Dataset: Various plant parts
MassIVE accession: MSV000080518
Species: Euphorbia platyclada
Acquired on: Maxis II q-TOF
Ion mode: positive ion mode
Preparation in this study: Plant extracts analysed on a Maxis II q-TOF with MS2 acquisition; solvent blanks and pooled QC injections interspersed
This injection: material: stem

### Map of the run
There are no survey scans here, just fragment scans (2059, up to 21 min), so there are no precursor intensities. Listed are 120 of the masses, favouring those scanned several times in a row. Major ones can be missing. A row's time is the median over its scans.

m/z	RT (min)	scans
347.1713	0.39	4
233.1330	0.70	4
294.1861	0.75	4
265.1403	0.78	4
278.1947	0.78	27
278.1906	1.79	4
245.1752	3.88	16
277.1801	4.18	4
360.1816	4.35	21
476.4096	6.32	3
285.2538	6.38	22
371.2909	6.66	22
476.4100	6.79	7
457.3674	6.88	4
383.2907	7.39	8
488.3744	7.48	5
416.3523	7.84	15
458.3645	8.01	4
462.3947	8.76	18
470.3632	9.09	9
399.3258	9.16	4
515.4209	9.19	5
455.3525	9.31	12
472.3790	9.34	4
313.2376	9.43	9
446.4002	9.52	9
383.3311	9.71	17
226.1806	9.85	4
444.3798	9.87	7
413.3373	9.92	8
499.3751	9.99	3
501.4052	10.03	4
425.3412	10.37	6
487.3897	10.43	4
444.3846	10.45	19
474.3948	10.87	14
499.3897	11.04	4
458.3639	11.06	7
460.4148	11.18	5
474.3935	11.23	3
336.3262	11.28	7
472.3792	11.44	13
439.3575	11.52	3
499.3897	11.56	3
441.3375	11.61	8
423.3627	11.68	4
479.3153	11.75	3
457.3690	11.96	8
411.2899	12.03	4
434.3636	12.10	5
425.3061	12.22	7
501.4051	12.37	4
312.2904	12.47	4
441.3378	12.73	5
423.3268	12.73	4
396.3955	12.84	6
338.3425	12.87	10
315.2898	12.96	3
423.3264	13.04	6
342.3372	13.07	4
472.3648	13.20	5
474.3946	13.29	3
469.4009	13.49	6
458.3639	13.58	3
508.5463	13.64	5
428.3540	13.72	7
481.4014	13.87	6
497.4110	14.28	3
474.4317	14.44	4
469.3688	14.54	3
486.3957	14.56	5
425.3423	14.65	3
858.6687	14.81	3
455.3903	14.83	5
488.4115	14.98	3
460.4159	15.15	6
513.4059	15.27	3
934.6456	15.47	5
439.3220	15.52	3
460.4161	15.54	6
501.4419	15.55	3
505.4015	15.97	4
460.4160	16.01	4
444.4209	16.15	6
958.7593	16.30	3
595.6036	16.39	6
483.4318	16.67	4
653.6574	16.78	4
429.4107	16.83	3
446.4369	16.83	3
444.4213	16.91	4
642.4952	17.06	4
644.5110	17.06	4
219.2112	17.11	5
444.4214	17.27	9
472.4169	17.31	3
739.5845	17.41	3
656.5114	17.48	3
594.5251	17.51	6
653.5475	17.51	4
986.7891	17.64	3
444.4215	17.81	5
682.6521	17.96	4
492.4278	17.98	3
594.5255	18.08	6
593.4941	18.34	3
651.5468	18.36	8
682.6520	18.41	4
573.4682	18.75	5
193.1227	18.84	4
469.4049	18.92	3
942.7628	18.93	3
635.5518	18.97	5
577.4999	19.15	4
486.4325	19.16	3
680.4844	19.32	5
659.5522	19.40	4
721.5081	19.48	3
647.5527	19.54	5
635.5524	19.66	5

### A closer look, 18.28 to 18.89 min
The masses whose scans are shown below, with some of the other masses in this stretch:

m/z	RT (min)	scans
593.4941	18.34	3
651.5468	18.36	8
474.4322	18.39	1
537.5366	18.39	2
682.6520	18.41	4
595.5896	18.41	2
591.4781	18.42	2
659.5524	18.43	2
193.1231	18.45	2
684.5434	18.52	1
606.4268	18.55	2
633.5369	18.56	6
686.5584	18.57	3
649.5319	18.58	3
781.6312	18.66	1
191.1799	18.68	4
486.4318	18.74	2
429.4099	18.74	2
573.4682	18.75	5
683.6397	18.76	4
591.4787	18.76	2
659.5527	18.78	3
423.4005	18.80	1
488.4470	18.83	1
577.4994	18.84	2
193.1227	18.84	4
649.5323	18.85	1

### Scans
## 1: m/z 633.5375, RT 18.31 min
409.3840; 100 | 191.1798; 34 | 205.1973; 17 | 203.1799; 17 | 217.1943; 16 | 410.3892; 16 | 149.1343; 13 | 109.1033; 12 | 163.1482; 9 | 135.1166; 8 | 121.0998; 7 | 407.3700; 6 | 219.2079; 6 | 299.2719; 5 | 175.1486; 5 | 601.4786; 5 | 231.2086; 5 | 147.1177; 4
Formula C35H65FN8O ([M+H]+), rings plus double bonds: 7. No structure assigned.
Annotated peaks:
231.2086: C17H27+
219.2079: C16H27+
205.1973: C12H26FO+

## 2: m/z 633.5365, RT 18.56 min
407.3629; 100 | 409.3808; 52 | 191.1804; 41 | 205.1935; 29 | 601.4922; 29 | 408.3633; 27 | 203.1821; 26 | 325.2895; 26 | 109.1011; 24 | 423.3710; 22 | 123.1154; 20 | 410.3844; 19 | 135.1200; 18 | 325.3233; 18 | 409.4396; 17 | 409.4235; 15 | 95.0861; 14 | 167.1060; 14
Small ions: 95.0861 C7H11+. Candidate ion formulas, none certain: C42H69N2O2+ 0.16. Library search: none.

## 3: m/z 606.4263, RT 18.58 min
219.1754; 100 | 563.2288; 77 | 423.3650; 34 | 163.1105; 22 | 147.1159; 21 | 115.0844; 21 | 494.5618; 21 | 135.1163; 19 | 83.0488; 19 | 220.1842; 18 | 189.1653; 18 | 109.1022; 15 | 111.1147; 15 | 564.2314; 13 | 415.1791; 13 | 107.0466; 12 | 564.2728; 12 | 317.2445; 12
Small ions: 109.1022 C8H13+. No formula scored well. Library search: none.

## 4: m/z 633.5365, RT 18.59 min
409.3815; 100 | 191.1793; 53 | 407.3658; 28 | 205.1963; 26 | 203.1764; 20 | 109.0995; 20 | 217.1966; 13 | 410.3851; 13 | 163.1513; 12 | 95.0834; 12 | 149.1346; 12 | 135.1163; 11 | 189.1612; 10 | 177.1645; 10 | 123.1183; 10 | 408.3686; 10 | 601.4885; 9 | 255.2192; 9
Candidate ion formulas, none certain: C42H69N2O2+ 0.13. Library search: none.

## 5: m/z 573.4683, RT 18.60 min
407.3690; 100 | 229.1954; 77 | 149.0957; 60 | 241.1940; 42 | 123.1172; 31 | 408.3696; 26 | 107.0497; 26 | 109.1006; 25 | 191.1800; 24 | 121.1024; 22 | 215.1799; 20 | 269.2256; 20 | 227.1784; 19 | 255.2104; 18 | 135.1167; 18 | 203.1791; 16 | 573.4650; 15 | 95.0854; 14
The ion is C40H61O2+. Estimated probability 0.91.
Annotated peaks:
573.4650: C40H61O2+ (precursor)
407.3690: C30H47+
269.2256: C20H29+
255.2104: C19H27+
241.1940: C18H25+
229.1954: C17H25+
227.1784: C17H23+
215.1799: C16H23+
149.0957: C10H13O+
109.1006: C8H13+
107.0497: C7H7O+
95.0854: C7H11+

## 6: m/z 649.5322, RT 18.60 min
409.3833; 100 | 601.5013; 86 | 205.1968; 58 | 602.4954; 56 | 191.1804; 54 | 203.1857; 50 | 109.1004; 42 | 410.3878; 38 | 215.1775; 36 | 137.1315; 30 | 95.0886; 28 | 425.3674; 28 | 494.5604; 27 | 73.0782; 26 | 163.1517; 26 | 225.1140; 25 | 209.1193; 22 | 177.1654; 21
No formula scored well. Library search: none.

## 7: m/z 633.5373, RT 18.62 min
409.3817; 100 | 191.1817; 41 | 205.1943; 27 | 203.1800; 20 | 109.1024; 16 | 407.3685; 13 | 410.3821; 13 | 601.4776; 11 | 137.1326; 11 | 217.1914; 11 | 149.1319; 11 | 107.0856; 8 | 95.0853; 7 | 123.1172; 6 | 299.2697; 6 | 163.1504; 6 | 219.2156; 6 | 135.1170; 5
Small ions: 109.1024 C8H13+. No formula scored well. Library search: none.

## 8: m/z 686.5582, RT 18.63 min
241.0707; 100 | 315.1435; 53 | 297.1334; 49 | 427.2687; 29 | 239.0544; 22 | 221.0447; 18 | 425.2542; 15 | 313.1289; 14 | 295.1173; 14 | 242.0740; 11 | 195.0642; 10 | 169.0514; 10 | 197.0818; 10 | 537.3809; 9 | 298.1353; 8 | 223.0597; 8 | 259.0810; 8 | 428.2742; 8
No formula scored well. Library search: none.

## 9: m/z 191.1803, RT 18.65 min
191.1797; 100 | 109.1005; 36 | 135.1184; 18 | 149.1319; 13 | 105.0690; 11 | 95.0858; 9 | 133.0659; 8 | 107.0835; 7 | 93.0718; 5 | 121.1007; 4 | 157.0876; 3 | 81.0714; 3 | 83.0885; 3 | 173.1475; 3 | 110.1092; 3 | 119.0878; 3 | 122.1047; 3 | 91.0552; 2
The ion is C14H23+. A better scan would help confirm this. Estimated probability 0.91.
Annotated peaks:
109.1005: C8H13+ loss of C6H10
107.0835: C8H11+ loss of C6H12
105.0690: C8H9+ loss of C6H14
95.0858: C7H11+ loss of C7H12
91.0552: C7H7+
81.0714: C6H9+

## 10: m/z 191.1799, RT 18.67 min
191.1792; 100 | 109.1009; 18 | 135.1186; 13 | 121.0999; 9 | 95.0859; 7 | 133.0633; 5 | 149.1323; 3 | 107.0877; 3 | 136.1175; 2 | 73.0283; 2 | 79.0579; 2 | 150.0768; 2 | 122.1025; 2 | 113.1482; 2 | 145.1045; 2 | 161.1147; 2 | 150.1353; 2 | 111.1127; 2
The ion is C14H23+. A better scan would help confirm this.

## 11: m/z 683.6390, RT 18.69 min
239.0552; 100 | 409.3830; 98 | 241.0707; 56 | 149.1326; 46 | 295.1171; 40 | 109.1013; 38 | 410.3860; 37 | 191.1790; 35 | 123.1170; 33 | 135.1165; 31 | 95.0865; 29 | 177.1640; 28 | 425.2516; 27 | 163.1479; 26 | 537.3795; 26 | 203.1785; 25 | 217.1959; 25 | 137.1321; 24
Small ions: 95.0865 C7H11+. No formula scored well. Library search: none.

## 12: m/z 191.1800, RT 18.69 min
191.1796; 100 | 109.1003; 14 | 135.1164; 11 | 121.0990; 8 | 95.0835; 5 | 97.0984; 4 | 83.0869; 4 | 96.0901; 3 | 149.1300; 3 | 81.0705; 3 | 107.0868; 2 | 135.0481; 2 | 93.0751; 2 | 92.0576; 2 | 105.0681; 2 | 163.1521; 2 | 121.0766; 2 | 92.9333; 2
Best ion formula, uncertain: C14H23+.

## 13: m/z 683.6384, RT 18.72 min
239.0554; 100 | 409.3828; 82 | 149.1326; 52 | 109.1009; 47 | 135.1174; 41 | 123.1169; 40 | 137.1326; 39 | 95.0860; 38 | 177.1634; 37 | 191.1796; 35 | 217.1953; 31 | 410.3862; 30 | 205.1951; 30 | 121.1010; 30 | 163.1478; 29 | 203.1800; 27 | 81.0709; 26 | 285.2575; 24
Small ions: 95.0860 C7H11+, 81.0709 C6H9+. No formula scored well. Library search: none.

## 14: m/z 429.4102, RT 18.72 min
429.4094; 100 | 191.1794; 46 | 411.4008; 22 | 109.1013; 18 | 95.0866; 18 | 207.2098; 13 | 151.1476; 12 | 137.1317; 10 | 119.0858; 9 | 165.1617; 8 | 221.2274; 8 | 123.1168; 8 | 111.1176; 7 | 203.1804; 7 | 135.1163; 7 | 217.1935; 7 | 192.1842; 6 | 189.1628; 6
Likely formula C30H52O ([M+H]+, ion C30H53O+). Estimated probability 0.98.
Annotated peaks:
429.4094: C30H53O+ (precursor)
411.4008: C30H51+ loss of H2O
221.2274: C16H29+
217.1935: C16H25+
207.2098: C15H27+
165.1617: C12H21+
151.1476: C11H19+
119.0858: C9H11+
111.1176: C8H15+
109.1013: C8H13+
95.0866: C7H11+

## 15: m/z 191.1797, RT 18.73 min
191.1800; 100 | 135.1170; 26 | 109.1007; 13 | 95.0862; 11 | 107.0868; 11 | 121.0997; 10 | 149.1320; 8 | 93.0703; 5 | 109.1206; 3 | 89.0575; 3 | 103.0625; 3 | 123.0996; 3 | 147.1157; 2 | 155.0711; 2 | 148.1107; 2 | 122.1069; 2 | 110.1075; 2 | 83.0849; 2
The ion is C14H23+. Estimated probability 1.00.
Annotated peaks:
147.1157: C11H15+ loss of C3H8
109.1007: C8H13+ loss of C6H10
107.0868: C8H11+ loss of C6H12
95.0862: C7H11+ loss of C7H12
93.0703: C7H9+ loss of C7H14
83.0849: C6H11+

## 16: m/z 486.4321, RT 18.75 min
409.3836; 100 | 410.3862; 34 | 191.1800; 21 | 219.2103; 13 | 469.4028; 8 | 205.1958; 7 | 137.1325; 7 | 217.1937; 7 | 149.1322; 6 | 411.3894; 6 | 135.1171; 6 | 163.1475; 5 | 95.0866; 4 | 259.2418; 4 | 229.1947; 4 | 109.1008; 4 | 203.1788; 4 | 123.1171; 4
Likely formula C32H52O2 ([M+NH4]+, ion C32H56NO2+). Estimated probability 0.94. Likely class: Prenol lipids.
Annotated peaks:
469.4028: C32H53O2+ loss of NH3
409.3836: C30H49+ loss of C2H7NO2
259.2418: C19H31+
229.1947: C17H25+
219.2103: C16H27+
217.1937: C16H25+
205.1958: C15H25+
109.1008: C8H13+
95.0866: C7H11+
Structure candidates for C32H52O2 [M+NH4]+, most likely first:
lupeol acetate, C=C(C)C1CCC2(C)CCC3(C)C(CCC4C5(C)CCC(OC(C)=O)C(C)(C)C5CCC43C)C12 19%
taraxasterol acetate, C=C1CCC2(C)CCC3(C)C(CCC4C5(C)CCC(OC(C)=O)C(C)(C)C5CCC43C)C2C1C 12%
Germanicol acetate, CC(=O)OC1CCC2(C)C(CCC3(C)C2CCC2C4=CC(C)(C)CCC4(C)CCC23C)C1(C)C 9%
something else 60%

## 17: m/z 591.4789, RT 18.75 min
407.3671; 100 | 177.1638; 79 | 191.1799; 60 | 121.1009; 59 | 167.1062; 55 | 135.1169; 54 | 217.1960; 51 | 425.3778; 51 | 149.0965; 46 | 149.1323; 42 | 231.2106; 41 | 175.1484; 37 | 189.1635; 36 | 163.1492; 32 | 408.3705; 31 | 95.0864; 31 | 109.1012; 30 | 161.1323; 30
Best ion formula, uncertain: C40H63O3+. A better scan would help confirm this. Estimated probability 0.73.
Annotated peaks:
425.3778: C30H49O+
407.3671: C30H47+
231.2106: C17H27+
217.1960: C16H25+
175.1484: C13H19+
167.1062: C10H15O2+
161.1323: C12H17+
149.0965: C10H13O+
109.1012: C8H13+
95.0864: C7H11+

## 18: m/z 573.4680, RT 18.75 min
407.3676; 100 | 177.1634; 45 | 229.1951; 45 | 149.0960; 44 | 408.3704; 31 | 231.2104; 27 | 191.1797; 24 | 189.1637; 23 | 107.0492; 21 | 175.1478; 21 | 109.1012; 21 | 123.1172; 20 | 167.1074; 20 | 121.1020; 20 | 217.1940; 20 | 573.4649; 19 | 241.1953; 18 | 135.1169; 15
The ion is C40H61O2+. Estimated probability 0.91.
Annotated peaks:
573.4649: C40H61O2+ (precursor)
407.3676: C30H47+
241.1953: C18H25+
231.2104: C17H27+
229.1951: C17H25+
217.1940: C16H25+
175.1478: C13H19+
167.1074: C10H15O2+
149.0960: C10H13O+
109.1012: C8H13+
107.0492: C7H7O+

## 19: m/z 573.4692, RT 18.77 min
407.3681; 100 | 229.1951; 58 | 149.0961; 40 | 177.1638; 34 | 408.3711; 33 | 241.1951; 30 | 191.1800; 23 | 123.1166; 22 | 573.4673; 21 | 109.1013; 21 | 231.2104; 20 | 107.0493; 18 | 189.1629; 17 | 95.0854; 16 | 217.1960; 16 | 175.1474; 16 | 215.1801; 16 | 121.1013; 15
The ion is C40H61O2+. Estimated probability 0.91.
Annotated peaks:
573.4673: C40H61O2+ (precursor)
407.3681: C30H47+
241.1951: C18H25+
231.2104: C17H27+
229.1951: C17H25+
217.1960: C16H25+
215.1801: C16H23+
175.1474: C13H19+
149.0961: C10H13O+
109.1013: C8H13+
107.0493: C7H7O+
95.0854: C7H11+

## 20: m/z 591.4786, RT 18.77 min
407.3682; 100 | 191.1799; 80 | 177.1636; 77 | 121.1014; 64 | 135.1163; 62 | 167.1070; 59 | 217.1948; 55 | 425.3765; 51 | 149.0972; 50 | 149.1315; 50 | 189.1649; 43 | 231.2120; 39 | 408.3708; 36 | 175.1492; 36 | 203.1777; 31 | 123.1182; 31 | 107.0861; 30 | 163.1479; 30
Best ion formula, uncertain: C40H63O3+. A better scan would help confirm this. Estimated probability 0.77.
Annotated peaks:
425.3765: C30H49O+
407.3682: C30H47+
231.2120: C17H27+
217.1948: C16H25+
175.1492: C13H19+
167.1070: C10H15O2+
149.0972: C10H13O+
107.0861: C8H11+

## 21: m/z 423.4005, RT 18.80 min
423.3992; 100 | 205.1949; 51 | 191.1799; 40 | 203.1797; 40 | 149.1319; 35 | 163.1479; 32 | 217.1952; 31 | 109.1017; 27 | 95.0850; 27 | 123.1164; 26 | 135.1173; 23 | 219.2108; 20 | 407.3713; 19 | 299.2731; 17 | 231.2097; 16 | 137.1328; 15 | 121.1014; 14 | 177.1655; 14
Best ion formula, uncertain: C31H51+. A better scan would help confirm this. Estimated probability 0.80.
Annotated peaks:
423.3992: C31H51+ (precursor)
407.3713: C30H47+ loss of CH4
299.2731: C22H35+
231.2097: C17H27+
219.2108: C16H27+
217.1952: C16H25+
205.1949: C15H25+
109.1017: C8H13+
95.0850: C7H11+

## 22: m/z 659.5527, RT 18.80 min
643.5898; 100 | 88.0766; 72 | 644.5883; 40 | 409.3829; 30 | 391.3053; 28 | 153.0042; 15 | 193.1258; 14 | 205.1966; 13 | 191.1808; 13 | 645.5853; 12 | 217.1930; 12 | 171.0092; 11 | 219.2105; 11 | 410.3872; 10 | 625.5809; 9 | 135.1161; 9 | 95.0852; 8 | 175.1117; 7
Small ions: 88.0766 C4H10NO+. No formula scored well. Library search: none.

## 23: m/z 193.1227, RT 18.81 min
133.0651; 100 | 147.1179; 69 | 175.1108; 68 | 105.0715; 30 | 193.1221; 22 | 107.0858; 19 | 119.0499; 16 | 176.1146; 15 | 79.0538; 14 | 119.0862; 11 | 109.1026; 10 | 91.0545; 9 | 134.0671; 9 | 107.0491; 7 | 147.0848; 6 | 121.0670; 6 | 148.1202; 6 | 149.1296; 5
The ion is C12H17O2+. Estimated probability 1.00.
Annotated peaks:
193.1221: C12H17O2+ (precursor)
175.1108: C12H15O+ loss of H2O
147.1179: C11H15+ loss of CH2O2
133.0651: C9H9O+ loss of C3H8O
119.0862: C9H11+ loss of C3H6O2
119.0499: C8H7O+ loss of C4H10O
109.1026: C8H13+ loss of C4H4O2
107.0858: C8H11+ loss of C4H6O2
107.0491: C7H7O+ loss of C5H10O
105.0715: C8H9+ loss of C4H8O2
91.0545: C7H7+
79.0538: C6H7+

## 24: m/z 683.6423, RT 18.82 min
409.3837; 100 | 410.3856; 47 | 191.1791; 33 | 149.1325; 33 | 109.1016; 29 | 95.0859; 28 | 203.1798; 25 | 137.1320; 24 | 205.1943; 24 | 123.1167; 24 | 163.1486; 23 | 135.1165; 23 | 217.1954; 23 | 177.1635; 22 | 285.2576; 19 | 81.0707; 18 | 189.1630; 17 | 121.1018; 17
Small ions: 109.1016 C8H13+, 95.0859 C7H11+, 81.0707 C6H9+. Candidate ion formulas, none certain: C45H83N2O2+ 0.23. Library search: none.

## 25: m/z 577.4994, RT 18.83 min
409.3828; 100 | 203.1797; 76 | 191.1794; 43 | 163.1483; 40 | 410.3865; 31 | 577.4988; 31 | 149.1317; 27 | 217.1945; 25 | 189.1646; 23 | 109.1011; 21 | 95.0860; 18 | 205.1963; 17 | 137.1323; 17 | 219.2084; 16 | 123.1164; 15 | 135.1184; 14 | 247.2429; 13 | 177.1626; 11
Candidate ion formulas, none certain: C40H65O2+ 0.68. Assuming C40H65O2+: fragments: 409.3828 C30H49+, 247.2429 C18H31+, 219.2084 C16H27+, 217.1945 C16H25+, 205.1963 C15H25+, 109.1011 C8H13+, 95.0860 C7H11+. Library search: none.

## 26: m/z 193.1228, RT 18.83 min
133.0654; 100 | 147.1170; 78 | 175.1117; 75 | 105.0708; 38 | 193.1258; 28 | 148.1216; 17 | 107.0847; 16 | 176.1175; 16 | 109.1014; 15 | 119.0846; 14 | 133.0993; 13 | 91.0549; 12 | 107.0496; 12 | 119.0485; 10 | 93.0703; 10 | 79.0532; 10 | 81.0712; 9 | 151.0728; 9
The ion is C12H17O2+. Estimated probability 1.00.
Annotated peaks:
175.1117: C12H15O+ loss of H2O
147.1170: C11H15+ loss of CH2O2
133.0993: C10H13+ loss of C2H4O2
133.0654: C9H9O+ loss of C3H8O
119.0846: C9H11+ loss of C3H6O2
119.0485: C8H7O+ loss of C4H10O
109.1014: C8H13+ loss of C4H4O2
107.0847: C8H11+ loss of C4H6O2
107.0496: C7H7O+ loss of C5H10O
105.0708: C8H9+ loss of C4H8O2
93.0703: C7H9+
91.0549: C7H7+
81.0712: C6H9+
79.0532: C6H7+

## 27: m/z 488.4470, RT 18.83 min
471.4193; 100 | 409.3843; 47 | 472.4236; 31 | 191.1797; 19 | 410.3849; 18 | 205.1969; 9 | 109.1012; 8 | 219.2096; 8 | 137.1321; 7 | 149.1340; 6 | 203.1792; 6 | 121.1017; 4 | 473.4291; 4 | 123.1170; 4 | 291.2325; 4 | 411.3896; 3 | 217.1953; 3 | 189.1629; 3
The ion is C32H58NO2+. Estimated probability 1.00.
Annotated peaks:
471.4193: C32H55O2+ loss of NH3
409.3843: C30H49+
291.2325: C19H31O2+
219.2096: C16H27+
205.1969: C15H25+
109.1012: C8H13+

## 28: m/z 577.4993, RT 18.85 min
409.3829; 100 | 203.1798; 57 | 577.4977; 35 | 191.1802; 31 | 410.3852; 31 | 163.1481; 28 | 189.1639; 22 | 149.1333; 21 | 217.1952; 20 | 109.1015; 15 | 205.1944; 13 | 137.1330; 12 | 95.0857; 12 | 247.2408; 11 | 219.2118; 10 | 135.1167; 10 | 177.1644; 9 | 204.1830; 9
Candidate ion formulas, none certain: C40H65O2+ 0.68. Assuming C40H65O2+: fragment formulas: 409.3829 C30H49+, 247.2408 C18H31+, 219.2118 C16H27+, 217.1952 C16H25+, 205.1944 C15H25+, 109.1015 C8H13+, 95.0857 C7H11+. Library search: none.

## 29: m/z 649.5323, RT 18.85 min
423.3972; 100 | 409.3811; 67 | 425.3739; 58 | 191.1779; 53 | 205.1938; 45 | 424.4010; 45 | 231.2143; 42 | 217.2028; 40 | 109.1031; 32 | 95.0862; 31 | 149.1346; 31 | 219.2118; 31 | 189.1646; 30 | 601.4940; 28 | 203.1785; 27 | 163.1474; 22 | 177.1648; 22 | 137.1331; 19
Small ions: 95.0862 C7H11+. Candidate ion formulas, none certain: C42H69N2O3+ 0.12. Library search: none.

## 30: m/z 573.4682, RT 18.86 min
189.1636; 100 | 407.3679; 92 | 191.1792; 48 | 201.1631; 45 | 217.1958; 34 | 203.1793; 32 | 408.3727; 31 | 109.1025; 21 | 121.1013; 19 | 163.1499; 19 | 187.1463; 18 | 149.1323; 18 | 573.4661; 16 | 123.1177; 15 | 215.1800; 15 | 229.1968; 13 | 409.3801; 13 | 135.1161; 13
Likely formula C40H60O2 ([M+H]+, ion C40H61O2+). Estimated probability 0.84. Likely class: Prenol lipids.
Annotated peaks:
573.4661: C40H61O2+ (precursor)
409.3801: C30H49+
407.3679: C30H47+
229.1968: C17H25+
217.1958: C16H25+
215.1800: C16H23+
201.1631: C15H21+
187.1463: C14H19+
109.1025: C8H13+

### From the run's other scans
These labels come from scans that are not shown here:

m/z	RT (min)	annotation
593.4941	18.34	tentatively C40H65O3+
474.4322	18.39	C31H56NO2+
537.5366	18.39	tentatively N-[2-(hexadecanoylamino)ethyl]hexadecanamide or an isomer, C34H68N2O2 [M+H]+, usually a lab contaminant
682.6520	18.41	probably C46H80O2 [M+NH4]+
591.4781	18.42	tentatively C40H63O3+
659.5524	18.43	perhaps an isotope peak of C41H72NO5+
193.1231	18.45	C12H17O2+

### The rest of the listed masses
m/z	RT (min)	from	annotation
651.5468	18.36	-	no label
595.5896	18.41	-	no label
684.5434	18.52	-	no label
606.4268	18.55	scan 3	no label
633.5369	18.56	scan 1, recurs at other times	probably C35H65FN8O [M+H]+ (perhaps background, or a peak's tail)
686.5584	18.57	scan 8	no label
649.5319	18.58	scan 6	no label
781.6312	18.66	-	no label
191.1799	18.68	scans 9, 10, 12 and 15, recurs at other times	probably C14H23+ (perhaps background, or a peak's tail)
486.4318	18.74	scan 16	probably C32H52O2 [M+NH4]+
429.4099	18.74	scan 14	probably C30H52O [M+H]+
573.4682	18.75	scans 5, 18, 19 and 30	probably C40H60O2 [M+H]+
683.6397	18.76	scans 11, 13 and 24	no label
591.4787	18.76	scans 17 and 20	tentatively C40H63O3+
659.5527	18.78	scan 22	no label
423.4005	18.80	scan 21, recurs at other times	tentatively C31H51+ (perhaps background, or a peak's tail)
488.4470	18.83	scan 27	C32H58NO2+
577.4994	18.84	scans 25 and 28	no label
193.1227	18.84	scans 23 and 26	C12H17O2+
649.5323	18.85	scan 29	no label